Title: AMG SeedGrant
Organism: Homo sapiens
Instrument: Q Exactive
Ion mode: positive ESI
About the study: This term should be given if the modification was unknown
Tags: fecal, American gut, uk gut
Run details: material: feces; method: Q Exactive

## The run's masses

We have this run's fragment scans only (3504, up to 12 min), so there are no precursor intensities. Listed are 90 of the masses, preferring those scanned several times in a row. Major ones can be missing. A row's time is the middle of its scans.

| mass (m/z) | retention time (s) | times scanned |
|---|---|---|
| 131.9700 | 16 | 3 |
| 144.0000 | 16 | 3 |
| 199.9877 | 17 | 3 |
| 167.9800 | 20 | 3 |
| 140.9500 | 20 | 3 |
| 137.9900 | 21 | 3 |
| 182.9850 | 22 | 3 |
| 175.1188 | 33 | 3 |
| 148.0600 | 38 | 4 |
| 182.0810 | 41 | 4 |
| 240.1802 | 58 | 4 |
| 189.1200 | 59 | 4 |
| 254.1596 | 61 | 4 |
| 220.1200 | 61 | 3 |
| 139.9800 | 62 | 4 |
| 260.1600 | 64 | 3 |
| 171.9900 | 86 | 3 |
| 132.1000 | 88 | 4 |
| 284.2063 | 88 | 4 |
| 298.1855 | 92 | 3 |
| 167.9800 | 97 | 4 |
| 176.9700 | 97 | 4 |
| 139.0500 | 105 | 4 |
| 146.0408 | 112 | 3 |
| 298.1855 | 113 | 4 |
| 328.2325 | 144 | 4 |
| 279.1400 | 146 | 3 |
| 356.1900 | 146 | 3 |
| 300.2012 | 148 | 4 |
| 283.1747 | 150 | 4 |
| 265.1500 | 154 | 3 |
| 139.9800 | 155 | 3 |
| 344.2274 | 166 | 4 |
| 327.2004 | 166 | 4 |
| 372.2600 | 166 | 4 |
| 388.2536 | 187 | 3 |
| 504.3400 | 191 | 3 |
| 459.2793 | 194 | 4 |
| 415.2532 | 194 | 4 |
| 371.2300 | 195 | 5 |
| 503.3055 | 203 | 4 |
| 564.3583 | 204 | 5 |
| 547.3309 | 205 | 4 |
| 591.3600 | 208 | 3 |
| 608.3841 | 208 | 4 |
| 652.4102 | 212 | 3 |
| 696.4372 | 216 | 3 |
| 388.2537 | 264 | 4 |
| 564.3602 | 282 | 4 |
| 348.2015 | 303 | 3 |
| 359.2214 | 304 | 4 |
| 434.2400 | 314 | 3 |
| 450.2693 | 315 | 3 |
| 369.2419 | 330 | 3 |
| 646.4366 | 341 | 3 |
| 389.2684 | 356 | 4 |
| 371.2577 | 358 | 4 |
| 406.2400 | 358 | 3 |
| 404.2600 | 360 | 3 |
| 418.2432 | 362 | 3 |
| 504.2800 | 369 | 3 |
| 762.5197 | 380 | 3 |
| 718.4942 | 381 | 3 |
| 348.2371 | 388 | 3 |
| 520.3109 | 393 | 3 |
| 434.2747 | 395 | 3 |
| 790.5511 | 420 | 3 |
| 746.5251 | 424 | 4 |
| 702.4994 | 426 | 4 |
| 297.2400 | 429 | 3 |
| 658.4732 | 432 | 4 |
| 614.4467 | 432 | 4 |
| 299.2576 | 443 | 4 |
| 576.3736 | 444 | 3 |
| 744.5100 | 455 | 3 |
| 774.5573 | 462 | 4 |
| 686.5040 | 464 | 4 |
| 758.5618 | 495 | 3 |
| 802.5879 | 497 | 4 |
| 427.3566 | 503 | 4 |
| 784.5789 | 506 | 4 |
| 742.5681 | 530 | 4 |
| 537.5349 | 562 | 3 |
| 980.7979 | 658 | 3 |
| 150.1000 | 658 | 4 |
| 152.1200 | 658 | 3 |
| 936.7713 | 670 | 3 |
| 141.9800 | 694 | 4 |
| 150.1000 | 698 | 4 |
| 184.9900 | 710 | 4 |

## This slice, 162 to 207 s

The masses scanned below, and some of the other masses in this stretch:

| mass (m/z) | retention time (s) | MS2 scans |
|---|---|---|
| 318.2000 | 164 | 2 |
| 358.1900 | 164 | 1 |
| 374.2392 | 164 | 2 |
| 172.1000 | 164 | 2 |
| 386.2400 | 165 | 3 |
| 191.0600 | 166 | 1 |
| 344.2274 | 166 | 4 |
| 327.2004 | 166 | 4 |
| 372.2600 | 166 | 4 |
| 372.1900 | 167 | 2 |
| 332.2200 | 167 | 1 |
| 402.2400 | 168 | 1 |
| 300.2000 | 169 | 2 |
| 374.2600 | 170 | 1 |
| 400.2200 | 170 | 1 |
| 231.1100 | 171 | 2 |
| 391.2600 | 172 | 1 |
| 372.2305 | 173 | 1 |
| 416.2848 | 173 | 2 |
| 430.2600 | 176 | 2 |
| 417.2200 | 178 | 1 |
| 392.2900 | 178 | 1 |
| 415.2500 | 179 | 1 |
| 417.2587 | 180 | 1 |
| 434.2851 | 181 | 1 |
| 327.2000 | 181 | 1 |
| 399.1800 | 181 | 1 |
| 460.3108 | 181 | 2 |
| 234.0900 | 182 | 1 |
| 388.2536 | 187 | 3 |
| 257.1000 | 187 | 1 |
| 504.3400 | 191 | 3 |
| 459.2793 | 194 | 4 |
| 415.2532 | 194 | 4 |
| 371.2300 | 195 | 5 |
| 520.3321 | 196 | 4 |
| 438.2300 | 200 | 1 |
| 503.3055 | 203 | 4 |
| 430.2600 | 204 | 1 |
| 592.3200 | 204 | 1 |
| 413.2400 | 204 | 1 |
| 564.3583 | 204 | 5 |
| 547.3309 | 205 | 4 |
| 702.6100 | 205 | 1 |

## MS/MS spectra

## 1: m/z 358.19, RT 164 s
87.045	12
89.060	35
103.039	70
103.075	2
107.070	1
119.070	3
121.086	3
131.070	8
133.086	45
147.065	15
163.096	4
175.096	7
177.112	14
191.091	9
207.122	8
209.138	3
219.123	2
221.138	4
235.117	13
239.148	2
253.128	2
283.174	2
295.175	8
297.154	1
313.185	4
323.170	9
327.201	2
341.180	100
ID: Fragments with one fitting formula: 131.070 C6H11O3+, 103.039 C4H7O3+, 89.060 C4H9O2+, 87.045 C4H7O2+. Formula: undetermined. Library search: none.

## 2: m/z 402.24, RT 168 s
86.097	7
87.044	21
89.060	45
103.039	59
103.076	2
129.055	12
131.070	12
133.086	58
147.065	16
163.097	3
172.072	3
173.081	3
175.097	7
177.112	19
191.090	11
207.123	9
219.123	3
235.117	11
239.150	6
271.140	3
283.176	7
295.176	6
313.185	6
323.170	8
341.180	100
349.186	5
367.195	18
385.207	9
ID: Fragments with one fitting formula: 147.065 C6H11O4+, 131.070 C6H11O3+, 129.055 C6H9O3+, 103.039 C4H7O3+, 89.060 C4H9O2+, 87.044 C4H7O2+. Formula: undetermined. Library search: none.

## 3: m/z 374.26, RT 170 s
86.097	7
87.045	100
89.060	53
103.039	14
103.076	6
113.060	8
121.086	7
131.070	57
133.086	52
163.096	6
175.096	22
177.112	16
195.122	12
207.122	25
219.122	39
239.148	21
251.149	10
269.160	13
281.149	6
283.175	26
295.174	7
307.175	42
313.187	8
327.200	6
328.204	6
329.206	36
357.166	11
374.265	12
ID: Fragments with one fitting formula: 131.070 C6H11O3+, 121.086 C5H13O3+, 113.060 C6H9O2+, 103.076 C5H11O2+, 103.039 C4H7O3+, 89.060 C4H9O2+, 87.045 C4H7O2+, 86.097 C5H12N+. Formula: undetermined. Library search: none.

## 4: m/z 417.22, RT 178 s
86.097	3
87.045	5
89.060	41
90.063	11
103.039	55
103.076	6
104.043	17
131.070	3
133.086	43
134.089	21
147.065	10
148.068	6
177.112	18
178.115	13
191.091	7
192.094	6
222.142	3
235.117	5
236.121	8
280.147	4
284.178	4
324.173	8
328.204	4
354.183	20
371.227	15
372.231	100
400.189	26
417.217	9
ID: Fragments with one fitting formula: 103.076 C5H11O2+, 103.039 C4H7O3+, 89.060 C4H9O2+, 87.045 C4H7O2+. Formula: undetermined. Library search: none.

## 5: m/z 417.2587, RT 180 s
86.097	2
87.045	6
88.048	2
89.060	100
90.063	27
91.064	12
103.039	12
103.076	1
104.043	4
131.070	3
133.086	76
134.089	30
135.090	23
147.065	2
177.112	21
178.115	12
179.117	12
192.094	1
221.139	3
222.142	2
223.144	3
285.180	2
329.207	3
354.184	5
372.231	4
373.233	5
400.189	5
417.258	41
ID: Fragments with one fitting formula: 103.039 C4H7O3+, 89.060 C4H9O2+, 87.045 C4H7O2+. Formula: undetermined. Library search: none.

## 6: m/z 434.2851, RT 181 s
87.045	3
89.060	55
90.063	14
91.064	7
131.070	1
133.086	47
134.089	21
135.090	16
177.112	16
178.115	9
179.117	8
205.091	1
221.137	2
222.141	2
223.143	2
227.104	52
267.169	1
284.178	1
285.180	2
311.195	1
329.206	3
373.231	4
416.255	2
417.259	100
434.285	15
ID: Fragments with one fitting formula: 89.060 C4H9O2+. Formula: undetermined. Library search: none.

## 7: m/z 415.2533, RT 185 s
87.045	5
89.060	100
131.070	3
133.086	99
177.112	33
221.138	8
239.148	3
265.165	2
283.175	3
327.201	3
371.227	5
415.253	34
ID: Level 2: Nonaethylene glycol | C18H38O10 | [M+H]+ | C(COCCOCCOCCOCCO)OCCOCCOCCOCCO. (Organooxygen compounds).
Peak formulas, by exact mass:
- 415.253: C18H39O10+ precursor
- 371.227: C16H35O9+ (loss of C2H4O)
- 327.201: C14H31O8+ (piece *OCCOCCOCCOCCOCCOCCOCCO)
- 283.175: C12H27O7+ (piece *OCCOCCOCCOCCOCCOCCO)
- 265.165: C12H25O6+ (piece *CCOCCOCCOCCOCCOCCO)
- 239.148: C10H23O6+ (piece *OCCOCCOCCOCCOCCO)
- 221.138: C10H21O5+ (piece *CCOCCOCCOCCOCCO)
- 177.112: C8H17O4+ (piece *CCOCCOCCOCCO)
- 131.070: C6H11O3+
- 89.060: C4H9O2+ (piece *CCOCCO)
- 87.045: C4H7O2+

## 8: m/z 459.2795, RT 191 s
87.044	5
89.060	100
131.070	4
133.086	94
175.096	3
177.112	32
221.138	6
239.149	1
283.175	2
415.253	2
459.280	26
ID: Tentative: decaethylene glycol (C20H42O11, [M+H]+), OCCOCCOCCOCCOCCOCCOCCOCCOCCOCCO, or a close isomer. Compound class: Organic oxygen compounds / Organooxygen compounds.
Peak formulas, by exact mass:
- 459.280: C20H43O11+ precursor
- 415.253: C18H39O10+ (loss of C2H4O)
- 283.175: C12H27O7+
- 239.149: C10H23O6+
- 221.138: C10H21O5+
- 177.112: C8H17O4+
- 175.096: C8H15O4+
- 131.070: C6H11O3+
- 89.060: C4H9O2+
- 87.044: C4H7O2+

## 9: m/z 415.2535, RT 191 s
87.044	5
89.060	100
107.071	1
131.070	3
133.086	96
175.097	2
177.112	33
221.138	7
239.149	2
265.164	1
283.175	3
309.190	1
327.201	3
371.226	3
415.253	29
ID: Putatively Nonaethylene glycol (C18H38O10, [M+H]+): OCCOCCOCCOCCOCCOCCOCCOCCOCCO.
Peak formulas, by exact mass:
- 415.253: C18H39O10+ precursor
- 371.226: C16H35O9+ (loss of C2H4O)
- 327.201: C14H31O8+ (piece *OCCOCCOCCOCCOCCOCCOCCO)
- 309.190: C14H29O7+ (piece *CCOCCOCCOCCOCCOCCOCCO)
- 283.175: C12H27O7+ (piece *OCCOCCOCCOCCOCCOCCO)
- 265.164: C12H25O6+ (piece *CCOCCOCCOCCOCCOCCO)
- 239.149: C10H23O6+ (piece *OCCOCCOCCOCCOCCO)
- 221.138: C10H21O5+ (piece *CCOCCOCCOCCOCCO)
- 177.112: C8H17O4+ (piece *CCOCCOCCOCCO)
- 175.097: C8H15O4+
- 131.070: C6H11O3+
- 107.071: C4H11O3+ (piece *OCCOCCO)
- 89.060: C4H9O2+ (piece *CCOCCO)
- 87.044: C4H7O2+

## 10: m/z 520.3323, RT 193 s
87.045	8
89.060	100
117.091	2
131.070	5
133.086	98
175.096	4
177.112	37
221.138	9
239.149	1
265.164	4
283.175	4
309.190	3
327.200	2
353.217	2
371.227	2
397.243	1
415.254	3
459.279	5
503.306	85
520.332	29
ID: [M+NH4]+ of C22H46O12. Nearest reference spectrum undecaethylene glycol, O(CCO)CCOCCOCCOCCOCCOCCOCCOCCOCCOCCO; the fit is partial, so an isomer is as likely. (Organic oxygen compounds / Organooxygen compounds).
Peak formulas, by exact mass:
- 520.332: C22H50NO12+ precursor
- 503.306: C22H47O12+ (loss of NH3)
- 221.138: C10H21O5+
- 177.112: C8H17O4+
- 175.096: C8H15O4+
- 131.070: C6H11O3+
- 89.060: C4H9O2+
- 87.045: C4H7O2+

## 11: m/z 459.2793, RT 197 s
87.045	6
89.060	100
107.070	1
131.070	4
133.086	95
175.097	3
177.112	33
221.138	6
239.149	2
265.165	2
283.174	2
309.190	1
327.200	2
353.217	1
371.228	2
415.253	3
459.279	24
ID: Formula C20H42O11, ion [M+H]+. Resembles decaethylene glycol (OCCOCCOCCOCCOCCOCCOCCOCCOCCOCCO) but not peak for peak; possibly an isomer.
Peak formulas, by exact mass:
- 459.279: C20H43O11+ precursor
- 415.253: C18H39O10+ (loss of C2H4O)
- 371.228: C16H35O9+ (loss of C4H8O2)
- 353.217: C16H33O8+
- 327.200: C14H31O8+
- 309.190: C14H29O7+
- 283.174: C12H27O7+
- 265.165: C12H25O6+
- 239.149: C10H23O6+
- 221.138: C10H21O5+
- 177.112: C8H17O4+
- 175.097: C8H15O4+
- 131.070: C6H11O3+
- 107.070: C4H11O3+
- 89.060: C4H9O2+
- 87.045: C4H7O2+

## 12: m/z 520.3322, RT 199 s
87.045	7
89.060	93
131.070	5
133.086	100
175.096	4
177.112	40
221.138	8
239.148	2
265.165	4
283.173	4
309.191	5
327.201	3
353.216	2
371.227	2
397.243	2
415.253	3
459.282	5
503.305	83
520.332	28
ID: Level 3: C22H46O12 | [M+NH4]+ | undecaethylene glycol or isomer | OCCOCCOCCOCCOCCOCCOCCOCCOCCOCCOCCO. Compound class: Organooxygen compounds.
Peak formulas, by exact mass:
- 520.332: C22H50NO12+ precursor
- 503.305: C22H47O12+ (loss of NH3)
- 221.138: C10H21O5+
- 177.112: C8H17O4+
- 175.096: C8H15O4+
- 131.070: C6H11O3+
- 89.060: C4H9O2+
- 87.045: C4H7O2+

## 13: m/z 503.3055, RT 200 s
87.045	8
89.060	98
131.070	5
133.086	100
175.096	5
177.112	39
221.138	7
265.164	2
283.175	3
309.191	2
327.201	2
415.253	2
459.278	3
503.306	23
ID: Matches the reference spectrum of undecaethylene glycol. Formula C22H46O12, ion [M+H]+, structure OCCOCCOCCOCCOCCOCCOCCOCCOCCOCCOCCO. No standard was run, so an isomer is possible. (Organic oxygen compounds / Organooxygen compounds).
Peak formulas, by exact mass:
- 503.306: C22H47O12+ precursor
- 327.201: C14H31O8+ (piece *OCCOCCOCCOCCOCCOCCOCCO)
- 283.175: C12H27O7+ (piece *OCCOCCOCCOCCOCCOCCO)
- 265.164: C12H25O6+ (piece *CCOCCOCCOCCOCCOCCO)
- 221.138: C10H21O5+ (piece *CCOCCOCCOCCOCCO)
- 177.112: C8H17O4+ (piece *CCOCCOCCOCCO)
- 175.096: C8H15O4+
- 131.070: C6H11O3+
- 89.060: C4H9O2+ (piece *CCOCCO)
- 87.045: C4H7O2+

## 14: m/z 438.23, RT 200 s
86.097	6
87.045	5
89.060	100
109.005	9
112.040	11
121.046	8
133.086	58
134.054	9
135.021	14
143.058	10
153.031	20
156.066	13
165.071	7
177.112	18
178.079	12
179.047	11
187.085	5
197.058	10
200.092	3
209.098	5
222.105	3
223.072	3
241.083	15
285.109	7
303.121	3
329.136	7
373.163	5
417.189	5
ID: Fragments with one fitting formula: 156.066 C7H10NO3+, 89.060 C4H9O2+, 86.097 C5H12N+. Formula: undetermined. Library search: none.

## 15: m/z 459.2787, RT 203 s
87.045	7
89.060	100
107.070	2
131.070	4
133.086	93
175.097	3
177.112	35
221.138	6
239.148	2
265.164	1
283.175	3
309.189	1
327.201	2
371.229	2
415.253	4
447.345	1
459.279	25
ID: Level 3: C20H42O11 | [M+H]+ | decaethylene glycol or isomer | OCCOCCOCCOCCOCCOCCOCCOCCOCCOCCO.
Peak formulas, by exact mass:
- 459.279: C20H43O11+ precursor
- 415.253: C18H39O10+ (loss of C2H4O)
- 371.229: C16H35O9+ (loss of C4H8O2)
- 327.201: C14H31O8+
- 283.175: C12H27O7+
- 265.164: C12H25O6+
- 239.148: C10H23O6+
- 221.138: C10H21O5+
- 177.112: C8H17O4+
- 175.097: C8H15O4+
- 131.070: C6H11O3+
- 107.070: C4H11O3+
- 89.060: C4H9O2+
- 87.045: C4H7O2+

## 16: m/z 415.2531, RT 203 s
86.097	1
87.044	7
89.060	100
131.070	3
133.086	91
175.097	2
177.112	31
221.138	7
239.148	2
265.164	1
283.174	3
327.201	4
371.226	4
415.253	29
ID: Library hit: Nonaethylene glycol; C18H38O10; [M+H]+; OCCOCCOCCOCCOCCOCCOCCOCCOCCO. Stereochemistry is not determined. Compound class: Organooxygen compounds.
Peak formulas, by exact mass:
- 415.253: C18H39O10+ precursor
- 371.226: C16H35O9+ (loss of C2H4O)
- 327.201: C14H31O8+ (piece *OCCOCCOCCOCCOCCOCCOCCO)
- 283.174: C12H27O7+ (piece *OCCOCCOCCOCCOCCOCCO)
- 265.164: C12H25O6+ (piece *CCOCCOCCOCCOCCOCCO)
- 239.148: C10H23O6+ (piece *OCCOCCOCCOCCOCCO)
- 221.138: C10H21O5+ (piece *CCOCCOCCOCCOCCO)
- 177.112: C8H17O4+ (piece *CCOCCOCCOCCO)
- 175.097: C8H15O4+
- 131.070: C6H11O3+
- 89.060: C4H9O2+ (piece *CCOCCO)
- 87.044: C4H7O2+

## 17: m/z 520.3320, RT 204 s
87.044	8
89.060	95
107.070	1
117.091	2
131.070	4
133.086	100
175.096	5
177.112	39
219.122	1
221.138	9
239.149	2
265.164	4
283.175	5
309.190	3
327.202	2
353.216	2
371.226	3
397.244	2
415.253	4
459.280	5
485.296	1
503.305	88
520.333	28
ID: Tentative: undecaethylene glycol (C22H46O12, [M+NH4]+), C(COCCOCCOCCOCCOCCO)OCCOCCOCCOCCOCCO, or a close isomer. (Organooxygen compounds).
Peak formulas, by exact mass:
- 520.333: C22H50NO12+ precursor
- 503.305: C22H47O12+ (loss of NH3)
- 221.138: C10H21O5+
- 177.112: C8H17O4+
- 175.096: C8H15O4+
- 131.070: C6H11O3+
- 89.060: C4H9O2+
- 87.044: C4H7O2+

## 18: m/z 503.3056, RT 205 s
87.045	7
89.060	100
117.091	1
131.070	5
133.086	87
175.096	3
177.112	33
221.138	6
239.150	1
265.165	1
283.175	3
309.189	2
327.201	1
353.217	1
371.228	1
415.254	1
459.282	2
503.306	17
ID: undecaethylene glycol, C22H46O12, [M+H]+, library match (level 2). SMILES OCCOCCOCCOCCOCCOCCOCCOCCOCCOCCOCCO No standard was run, so an isomer is possible.
Peak formulas, by exact mass:
- 503.306: C22H47O12+ precursor
- 327.201: C14H31O8+ (piece *OCCOCCOCCOCCOCCOCCOCCO)
- 283.175: C12H27O7+ (piece *OCCOCCOCCOCCOCCOCCO)
- 265.165: C12H25O6+ (piece *CCOCCOCCOCCOCCOCCO)
- 239.150: C10H23O6+ (piece *OCCOCCOCCOCCOCCO)
- 221.138: C10H21O5+ (piece *CCOCCOCCOCCOCCO)
- 177.112: C8H17O4+ (piece *CCOCCOCCOCCO)
- 175.096: C8H15O4+
- 131.070: C6H11O3+
- 117.091: C6H13O2+
- 89.060: C4H9O2+ (piece *CCOCCO)
- 87.045: C4H7O2+

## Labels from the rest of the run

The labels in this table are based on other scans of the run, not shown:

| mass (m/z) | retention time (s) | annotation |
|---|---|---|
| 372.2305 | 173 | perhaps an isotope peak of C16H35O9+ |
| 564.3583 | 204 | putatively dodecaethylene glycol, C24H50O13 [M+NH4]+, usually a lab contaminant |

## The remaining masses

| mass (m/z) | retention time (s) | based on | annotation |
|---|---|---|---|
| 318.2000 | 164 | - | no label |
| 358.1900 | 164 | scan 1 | no label |
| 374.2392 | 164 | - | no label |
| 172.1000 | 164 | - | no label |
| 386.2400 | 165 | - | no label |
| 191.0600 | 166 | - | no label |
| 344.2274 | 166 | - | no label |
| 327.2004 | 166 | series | likely an ethoxylated polymer, one of a series with steps of C2H4O |
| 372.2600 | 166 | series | likely an ethoxylated polymer, one of a series with steps of C2H4O |
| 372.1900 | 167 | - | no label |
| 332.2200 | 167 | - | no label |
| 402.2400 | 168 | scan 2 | no label |
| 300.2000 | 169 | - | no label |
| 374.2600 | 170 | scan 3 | no label |
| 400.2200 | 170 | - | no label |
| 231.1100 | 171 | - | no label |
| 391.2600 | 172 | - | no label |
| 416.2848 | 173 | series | likely an ethoxylated polymer, one of a series with steps of C2H4O |
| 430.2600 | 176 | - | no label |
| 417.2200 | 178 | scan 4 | no label |
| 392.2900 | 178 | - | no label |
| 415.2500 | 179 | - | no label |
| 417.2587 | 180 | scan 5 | no label |
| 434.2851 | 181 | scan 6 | no label |
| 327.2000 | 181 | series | likely an ethoxylated polymer, one of a series with steps of C2H4O |
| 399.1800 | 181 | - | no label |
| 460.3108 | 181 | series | likely an ethoxylated polymer, one of a series with steps of C2H4O |
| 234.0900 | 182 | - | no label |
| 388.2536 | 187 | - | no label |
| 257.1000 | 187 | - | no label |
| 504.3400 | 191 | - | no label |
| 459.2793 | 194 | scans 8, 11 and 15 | tentatively decaethylene glycol or an isomer, C20H42O11 [M+H]+, usually a lab contaminant |
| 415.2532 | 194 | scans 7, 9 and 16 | putatively Nonaethylene glycol, C18H38O10 [M+H]+, usually a lab contaminant |
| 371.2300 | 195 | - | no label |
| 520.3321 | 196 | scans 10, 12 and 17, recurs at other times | tentatively undecaethylene glycol or an isomer, C22H46O12 [M+NH4]+, usually a lab contaminant (perhaps background, or a peak's tail) |
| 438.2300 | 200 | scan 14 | no label |
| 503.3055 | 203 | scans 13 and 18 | putatively undecaethylene glycol, C22H46O12 [M+H]+, usually a lab contaminant |
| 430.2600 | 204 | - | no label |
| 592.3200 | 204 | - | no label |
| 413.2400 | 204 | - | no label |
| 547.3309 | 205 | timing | probably [M+H]+ of the molecule that gives 564.3583 (putatively dodecaethylene glycol), usually a lab contaminant |
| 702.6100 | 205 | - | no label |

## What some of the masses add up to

- At 204 s, 2 masses probably come from one molecule, putatively dodecaethylene glycol (C24H50O13), usually a lab contaminant: 564.3583 [M+NH4]+ and 547.3309 [M+H]+.